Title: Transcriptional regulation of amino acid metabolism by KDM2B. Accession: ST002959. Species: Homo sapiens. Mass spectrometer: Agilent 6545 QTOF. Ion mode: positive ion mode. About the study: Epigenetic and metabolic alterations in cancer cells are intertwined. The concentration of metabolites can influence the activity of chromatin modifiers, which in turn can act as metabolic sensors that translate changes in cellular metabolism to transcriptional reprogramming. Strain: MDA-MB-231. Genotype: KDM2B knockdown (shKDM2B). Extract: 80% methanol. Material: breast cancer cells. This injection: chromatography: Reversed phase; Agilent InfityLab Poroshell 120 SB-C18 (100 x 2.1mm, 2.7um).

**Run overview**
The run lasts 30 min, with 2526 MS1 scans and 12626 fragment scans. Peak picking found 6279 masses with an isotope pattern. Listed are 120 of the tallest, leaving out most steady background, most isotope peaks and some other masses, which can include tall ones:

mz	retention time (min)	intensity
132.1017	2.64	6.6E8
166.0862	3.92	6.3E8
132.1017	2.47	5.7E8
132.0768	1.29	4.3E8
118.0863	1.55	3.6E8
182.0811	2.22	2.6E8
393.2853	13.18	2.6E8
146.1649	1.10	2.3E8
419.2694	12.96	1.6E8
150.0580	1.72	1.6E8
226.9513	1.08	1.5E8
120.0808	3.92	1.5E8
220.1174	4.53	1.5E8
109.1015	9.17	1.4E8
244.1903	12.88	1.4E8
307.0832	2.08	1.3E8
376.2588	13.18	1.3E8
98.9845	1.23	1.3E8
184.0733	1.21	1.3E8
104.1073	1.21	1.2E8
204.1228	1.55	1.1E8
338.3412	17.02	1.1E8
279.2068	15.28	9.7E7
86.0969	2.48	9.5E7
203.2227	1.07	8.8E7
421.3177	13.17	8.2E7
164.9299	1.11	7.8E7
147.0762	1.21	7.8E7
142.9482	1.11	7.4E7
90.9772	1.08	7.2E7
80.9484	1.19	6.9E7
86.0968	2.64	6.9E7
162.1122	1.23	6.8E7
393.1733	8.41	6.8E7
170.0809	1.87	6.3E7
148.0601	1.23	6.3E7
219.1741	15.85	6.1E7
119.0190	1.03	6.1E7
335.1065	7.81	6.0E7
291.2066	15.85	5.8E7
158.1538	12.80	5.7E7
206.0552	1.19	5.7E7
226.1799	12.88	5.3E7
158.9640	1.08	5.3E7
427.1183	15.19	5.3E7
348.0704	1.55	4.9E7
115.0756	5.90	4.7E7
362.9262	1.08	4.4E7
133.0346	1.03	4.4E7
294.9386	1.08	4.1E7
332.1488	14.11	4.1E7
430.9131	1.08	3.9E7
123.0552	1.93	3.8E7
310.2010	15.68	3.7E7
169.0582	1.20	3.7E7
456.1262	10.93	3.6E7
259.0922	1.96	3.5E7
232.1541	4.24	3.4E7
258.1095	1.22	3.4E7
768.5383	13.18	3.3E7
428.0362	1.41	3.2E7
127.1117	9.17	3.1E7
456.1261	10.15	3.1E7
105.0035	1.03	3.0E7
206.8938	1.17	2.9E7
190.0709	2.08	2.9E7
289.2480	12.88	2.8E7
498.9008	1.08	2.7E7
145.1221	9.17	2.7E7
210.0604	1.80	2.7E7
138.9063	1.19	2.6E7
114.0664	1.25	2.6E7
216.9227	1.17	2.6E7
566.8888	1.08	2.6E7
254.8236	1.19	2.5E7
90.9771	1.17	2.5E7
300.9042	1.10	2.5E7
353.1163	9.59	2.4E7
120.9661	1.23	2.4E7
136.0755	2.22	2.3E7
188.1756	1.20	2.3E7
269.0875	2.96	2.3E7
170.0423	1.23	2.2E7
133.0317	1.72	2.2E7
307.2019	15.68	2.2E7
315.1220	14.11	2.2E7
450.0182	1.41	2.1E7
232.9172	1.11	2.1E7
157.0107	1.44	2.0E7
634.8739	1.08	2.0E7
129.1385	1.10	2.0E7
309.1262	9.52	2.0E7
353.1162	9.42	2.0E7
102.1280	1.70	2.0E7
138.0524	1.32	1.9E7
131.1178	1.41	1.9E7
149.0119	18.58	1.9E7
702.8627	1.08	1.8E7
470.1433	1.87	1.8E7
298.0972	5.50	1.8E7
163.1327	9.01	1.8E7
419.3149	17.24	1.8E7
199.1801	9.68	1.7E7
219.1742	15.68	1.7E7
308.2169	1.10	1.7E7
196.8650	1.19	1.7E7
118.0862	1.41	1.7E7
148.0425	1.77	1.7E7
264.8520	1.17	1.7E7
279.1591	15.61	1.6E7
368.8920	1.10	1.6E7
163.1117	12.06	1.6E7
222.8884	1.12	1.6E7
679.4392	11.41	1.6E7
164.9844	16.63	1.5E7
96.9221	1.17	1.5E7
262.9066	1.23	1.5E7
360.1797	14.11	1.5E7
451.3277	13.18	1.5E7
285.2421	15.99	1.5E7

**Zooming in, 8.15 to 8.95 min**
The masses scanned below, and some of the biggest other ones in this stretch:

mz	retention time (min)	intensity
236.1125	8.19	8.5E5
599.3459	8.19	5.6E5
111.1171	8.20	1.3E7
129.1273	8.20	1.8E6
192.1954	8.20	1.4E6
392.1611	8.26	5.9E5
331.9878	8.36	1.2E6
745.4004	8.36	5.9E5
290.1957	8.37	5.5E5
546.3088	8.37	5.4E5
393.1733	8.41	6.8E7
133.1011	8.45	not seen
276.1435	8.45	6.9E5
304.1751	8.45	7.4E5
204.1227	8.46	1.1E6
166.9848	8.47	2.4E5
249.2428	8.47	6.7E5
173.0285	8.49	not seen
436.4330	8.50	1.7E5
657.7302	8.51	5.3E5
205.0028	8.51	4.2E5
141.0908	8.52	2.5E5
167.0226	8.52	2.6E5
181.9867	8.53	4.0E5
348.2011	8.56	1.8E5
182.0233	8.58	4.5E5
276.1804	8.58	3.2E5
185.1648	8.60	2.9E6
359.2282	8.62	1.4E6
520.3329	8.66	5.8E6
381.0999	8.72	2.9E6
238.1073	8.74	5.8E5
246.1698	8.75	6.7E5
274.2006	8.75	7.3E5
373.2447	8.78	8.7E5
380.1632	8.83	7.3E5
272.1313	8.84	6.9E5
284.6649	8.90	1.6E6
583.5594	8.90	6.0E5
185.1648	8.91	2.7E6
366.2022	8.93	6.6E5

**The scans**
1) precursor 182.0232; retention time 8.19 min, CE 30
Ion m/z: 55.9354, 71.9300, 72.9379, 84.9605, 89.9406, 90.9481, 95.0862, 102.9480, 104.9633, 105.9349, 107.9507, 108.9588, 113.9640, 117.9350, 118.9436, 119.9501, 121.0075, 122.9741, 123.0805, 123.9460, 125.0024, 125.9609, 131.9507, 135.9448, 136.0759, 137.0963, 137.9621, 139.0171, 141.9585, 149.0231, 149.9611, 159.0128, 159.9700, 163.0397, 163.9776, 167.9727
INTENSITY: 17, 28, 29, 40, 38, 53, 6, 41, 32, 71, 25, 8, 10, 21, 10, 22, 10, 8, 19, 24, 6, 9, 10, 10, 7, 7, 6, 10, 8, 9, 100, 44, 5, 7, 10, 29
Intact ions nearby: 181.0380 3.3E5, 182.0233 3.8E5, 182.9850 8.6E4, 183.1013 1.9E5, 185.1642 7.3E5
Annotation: Likely inorganic or metal-containing ion.

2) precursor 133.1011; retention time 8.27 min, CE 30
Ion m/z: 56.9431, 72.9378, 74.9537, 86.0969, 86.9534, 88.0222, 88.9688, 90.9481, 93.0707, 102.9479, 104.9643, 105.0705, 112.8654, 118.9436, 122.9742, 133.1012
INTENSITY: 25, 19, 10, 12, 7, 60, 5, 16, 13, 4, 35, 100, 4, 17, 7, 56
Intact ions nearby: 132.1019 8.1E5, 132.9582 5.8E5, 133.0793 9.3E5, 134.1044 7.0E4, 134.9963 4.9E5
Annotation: Mass differences fit C2H4 to 105.0705. Fragments with one fitting formula: 105.0705 C8H9+, 93.0707 C7H9+.

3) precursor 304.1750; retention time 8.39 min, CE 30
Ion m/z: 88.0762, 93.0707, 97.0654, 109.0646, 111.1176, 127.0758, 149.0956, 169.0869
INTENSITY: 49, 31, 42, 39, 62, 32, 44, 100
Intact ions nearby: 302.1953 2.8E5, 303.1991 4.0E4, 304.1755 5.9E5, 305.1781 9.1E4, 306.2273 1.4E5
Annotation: Best ion formula, uncertain: C14H26NO6+.
Peak assignments: 93.0707: C7H9+; 97.0654: C6H9O+; 109.0646: C7H9O+; 111.1176: C8H15+; 127.0758: C7H11O2+; 169.0869: C9H13O3+

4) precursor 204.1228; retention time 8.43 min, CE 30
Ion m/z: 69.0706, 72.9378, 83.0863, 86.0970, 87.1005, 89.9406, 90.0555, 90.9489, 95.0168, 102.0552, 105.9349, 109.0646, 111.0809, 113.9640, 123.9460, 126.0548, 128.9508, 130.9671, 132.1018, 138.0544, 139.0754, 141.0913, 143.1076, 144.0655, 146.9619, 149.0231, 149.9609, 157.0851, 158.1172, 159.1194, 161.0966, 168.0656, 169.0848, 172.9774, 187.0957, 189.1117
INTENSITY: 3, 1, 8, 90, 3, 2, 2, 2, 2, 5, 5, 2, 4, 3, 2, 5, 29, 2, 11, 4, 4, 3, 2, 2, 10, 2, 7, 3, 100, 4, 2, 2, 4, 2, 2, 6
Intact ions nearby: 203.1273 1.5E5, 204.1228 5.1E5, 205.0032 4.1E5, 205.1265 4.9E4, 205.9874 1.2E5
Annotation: The ion is C9H18NO4+.

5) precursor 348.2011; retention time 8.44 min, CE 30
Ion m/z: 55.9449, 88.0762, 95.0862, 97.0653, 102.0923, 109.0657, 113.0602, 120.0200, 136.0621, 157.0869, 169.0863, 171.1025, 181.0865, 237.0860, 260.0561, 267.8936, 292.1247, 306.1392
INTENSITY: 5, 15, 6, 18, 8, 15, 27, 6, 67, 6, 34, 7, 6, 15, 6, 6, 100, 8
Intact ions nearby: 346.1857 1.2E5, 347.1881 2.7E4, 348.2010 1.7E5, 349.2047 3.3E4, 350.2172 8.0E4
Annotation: Best ion formula, uncertain: C16H30NO7+. This spectrum alone may not be enough to confirm it. Some main peaks are unassigned, so the spectrum may be mixed.

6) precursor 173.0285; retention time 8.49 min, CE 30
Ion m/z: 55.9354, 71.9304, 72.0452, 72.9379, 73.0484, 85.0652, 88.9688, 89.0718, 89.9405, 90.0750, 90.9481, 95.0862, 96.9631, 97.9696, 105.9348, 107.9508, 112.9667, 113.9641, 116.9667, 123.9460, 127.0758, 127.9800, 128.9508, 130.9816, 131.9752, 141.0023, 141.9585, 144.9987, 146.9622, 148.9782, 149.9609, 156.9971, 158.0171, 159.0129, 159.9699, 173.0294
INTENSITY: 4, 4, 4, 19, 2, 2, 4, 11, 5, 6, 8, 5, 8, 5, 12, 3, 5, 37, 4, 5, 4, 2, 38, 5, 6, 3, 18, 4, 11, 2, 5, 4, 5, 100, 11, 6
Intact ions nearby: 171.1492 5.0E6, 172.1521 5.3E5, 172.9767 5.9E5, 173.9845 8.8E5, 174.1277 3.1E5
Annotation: Likely inorganic or metal-containing ion.

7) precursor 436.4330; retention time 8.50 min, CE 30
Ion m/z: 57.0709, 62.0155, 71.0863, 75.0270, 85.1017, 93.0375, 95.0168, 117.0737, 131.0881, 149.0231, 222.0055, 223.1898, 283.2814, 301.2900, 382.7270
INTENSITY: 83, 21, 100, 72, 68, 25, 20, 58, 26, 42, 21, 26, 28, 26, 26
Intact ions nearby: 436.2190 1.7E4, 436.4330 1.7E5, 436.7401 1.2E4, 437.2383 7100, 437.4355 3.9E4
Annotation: Fragments with one fitting formula: 85.1017 C6H13+, 71.0863 C5H11+.

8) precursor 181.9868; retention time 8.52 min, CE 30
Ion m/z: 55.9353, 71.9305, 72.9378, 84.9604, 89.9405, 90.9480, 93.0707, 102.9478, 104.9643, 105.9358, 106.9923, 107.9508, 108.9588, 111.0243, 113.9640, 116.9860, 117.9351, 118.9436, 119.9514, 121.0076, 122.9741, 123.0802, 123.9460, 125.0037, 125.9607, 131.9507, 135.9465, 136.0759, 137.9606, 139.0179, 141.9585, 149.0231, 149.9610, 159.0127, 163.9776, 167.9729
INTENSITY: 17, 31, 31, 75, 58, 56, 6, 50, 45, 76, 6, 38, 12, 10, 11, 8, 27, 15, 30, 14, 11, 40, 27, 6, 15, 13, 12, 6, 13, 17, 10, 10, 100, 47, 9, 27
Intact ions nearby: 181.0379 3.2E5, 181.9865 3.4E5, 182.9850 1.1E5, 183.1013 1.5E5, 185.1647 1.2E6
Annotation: Likely inorganic or metal-containing ion.

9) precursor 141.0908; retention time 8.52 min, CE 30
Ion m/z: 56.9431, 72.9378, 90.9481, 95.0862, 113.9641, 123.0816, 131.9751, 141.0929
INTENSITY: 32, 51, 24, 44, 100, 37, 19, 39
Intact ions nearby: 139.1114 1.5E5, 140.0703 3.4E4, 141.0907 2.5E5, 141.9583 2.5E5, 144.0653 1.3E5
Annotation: C8H13O2+; most likely C8H12O2 as [M+H]+. No structure assigned. Some main peaks are unassigned, so the spectrum may be mixed.

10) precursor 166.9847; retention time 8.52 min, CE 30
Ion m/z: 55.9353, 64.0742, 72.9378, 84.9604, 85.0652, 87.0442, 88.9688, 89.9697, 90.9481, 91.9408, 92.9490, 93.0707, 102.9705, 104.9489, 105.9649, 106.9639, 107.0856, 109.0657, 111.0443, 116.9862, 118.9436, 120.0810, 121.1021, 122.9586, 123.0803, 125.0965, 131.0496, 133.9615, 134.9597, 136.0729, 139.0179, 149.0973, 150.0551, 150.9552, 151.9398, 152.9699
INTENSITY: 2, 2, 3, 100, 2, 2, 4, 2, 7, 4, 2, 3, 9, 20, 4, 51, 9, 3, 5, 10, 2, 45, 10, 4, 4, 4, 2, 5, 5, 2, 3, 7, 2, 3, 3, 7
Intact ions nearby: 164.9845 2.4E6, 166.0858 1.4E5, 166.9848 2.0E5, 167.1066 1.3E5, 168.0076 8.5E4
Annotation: Likely inorganic or metal-containing ion.

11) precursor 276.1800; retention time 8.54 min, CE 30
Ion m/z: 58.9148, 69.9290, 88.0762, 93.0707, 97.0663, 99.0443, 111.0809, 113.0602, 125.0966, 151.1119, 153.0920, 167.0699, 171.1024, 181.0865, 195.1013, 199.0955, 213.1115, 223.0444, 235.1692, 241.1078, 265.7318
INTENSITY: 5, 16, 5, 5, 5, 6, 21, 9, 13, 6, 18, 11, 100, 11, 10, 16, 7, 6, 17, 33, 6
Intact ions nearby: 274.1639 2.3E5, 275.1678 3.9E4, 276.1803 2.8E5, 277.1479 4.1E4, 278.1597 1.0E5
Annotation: C13H26NO5+; most likely C13H22O5 as [M+NH4]+. No structure assigned.
Peak assignments: 93.0707: C7H9+; 99.0443: C5H7O2+; 111.0809: C7H11O+; 113.0602: C6H9O2+; 125.0966: C8H13O+; 151.1119: C10H15O+; 171.1024: C9H15O3+; 181.0865: C10H13O3+

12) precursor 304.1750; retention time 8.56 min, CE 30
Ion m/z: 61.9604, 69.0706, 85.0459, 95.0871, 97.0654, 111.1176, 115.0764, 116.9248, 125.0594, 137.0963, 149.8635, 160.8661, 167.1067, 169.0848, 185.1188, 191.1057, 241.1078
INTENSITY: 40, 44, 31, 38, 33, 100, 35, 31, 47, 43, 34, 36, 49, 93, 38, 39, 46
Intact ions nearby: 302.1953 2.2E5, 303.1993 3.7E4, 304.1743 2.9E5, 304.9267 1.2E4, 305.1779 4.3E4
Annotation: Best ion formula, uncertain: C14H26NO6+.
Peak assignments: 69.0706: C5H9+; 97.0654: C6H9O+; 111.1176: C8H15+; 115.0764: C6H11O2+; 125.0594: C7H9O2+; 137.0963: C9H13O+; 167.1067: C10H15O2+; 185.1188: C10H17O3+; 241.1078: C12H17O5+

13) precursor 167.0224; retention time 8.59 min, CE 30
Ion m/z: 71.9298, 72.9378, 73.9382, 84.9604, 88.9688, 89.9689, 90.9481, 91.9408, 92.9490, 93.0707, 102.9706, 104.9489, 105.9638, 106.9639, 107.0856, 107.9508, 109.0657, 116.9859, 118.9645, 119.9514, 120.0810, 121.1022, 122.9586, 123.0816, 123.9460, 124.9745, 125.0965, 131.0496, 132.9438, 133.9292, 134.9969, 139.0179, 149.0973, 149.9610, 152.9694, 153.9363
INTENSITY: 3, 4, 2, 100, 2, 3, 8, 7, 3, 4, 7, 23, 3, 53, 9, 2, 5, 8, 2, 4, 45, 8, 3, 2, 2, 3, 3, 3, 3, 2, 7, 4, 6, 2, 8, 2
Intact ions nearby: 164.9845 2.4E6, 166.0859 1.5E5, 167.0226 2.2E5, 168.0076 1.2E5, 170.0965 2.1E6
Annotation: Likely inorganic or metal-containing ion.

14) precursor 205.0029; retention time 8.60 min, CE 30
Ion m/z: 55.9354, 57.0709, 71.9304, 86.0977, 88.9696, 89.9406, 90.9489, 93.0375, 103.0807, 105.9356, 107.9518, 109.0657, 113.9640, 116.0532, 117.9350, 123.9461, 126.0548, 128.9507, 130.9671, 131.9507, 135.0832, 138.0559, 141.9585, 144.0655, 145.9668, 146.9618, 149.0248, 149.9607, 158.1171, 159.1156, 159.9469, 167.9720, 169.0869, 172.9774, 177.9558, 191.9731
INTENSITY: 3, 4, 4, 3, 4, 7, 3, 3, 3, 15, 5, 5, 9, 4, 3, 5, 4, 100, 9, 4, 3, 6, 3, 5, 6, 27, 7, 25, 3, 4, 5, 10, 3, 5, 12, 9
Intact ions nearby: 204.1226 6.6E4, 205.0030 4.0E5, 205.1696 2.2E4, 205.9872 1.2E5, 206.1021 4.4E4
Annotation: Likely inorganic or metal-containing ion.

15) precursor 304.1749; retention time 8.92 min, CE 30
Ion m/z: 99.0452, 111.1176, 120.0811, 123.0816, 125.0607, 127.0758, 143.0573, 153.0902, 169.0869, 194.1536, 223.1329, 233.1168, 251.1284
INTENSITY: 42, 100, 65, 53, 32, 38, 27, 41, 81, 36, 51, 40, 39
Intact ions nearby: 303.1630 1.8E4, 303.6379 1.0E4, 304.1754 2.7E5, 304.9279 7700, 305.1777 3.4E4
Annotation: Best ion formula, uncertain: C14H26NO6+.
Peak assignments: 99.0452: C5H7O2+; 111.1176: C8H15+; 120.0811: C8H10N+; 123.0816: C8H11O+; 125.0607: C7H9O2+; 127.0758: C7H11O2+; 169.0869: C9H13O3+; 223.1329: C13H19O3+; 251.1284: C14H19O4+

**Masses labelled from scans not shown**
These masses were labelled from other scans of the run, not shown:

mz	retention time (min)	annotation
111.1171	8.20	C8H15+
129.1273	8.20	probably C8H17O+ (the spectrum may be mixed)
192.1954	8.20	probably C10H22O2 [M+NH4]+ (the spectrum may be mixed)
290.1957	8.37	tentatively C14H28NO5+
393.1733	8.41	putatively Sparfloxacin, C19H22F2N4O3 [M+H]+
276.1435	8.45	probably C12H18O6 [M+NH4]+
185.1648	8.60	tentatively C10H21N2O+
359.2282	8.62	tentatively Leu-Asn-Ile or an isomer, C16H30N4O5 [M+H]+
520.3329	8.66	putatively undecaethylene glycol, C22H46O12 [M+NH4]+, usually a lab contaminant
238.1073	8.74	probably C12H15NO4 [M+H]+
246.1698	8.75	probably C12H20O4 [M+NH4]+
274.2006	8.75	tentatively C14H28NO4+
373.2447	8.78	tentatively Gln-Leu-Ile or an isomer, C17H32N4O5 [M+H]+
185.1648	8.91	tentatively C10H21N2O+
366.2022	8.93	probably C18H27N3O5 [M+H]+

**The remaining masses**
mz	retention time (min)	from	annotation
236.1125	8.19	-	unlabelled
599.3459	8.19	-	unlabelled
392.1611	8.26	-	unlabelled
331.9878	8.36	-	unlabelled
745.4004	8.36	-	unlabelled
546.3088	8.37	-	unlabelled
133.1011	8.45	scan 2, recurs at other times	unlabelled (perhaps background, or a peak's tail)
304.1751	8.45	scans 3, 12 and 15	tentatively C14H26NO6+
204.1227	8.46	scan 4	probably C9H18NO4+
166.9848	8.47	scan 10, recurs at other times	probably an inorganic or metal-containing ion (perhaps background, or a peak's tail)
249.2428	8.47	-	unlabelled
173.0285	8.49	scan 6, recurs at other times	probably an inorganic or metal-containing ion (not in the survey scan, so doubtful) (perhaps background, or a peak's tail)
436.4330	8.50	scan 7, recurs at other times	unlabelled (perhaps background, or a peak's tail)
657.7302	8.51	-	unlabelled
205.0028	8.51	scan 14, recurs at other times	probably an inorganic or metal-containing ion (perhaps background, or a peak's tail)
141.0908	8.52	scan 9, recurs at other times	probably C8H12O2 [M+H]+ (the spectrum may be mixed) (perhaps background, or a peak's tail)
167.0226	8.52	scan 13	probably an inorganic or metal-containing ion
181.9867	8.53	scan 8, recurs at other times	probably an inorganic or metal-containing ion (perhaps background, or a peak's tail)
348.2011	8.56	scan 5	tentatively C16H30NO7+ (the spectrum may be mixed)
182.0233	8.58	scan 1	probably an inorganic or metal-containing ion
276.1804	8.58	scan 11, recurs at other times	probably C13H22O5 [M+NH4]+ (perhaps background, or a peak's tail)
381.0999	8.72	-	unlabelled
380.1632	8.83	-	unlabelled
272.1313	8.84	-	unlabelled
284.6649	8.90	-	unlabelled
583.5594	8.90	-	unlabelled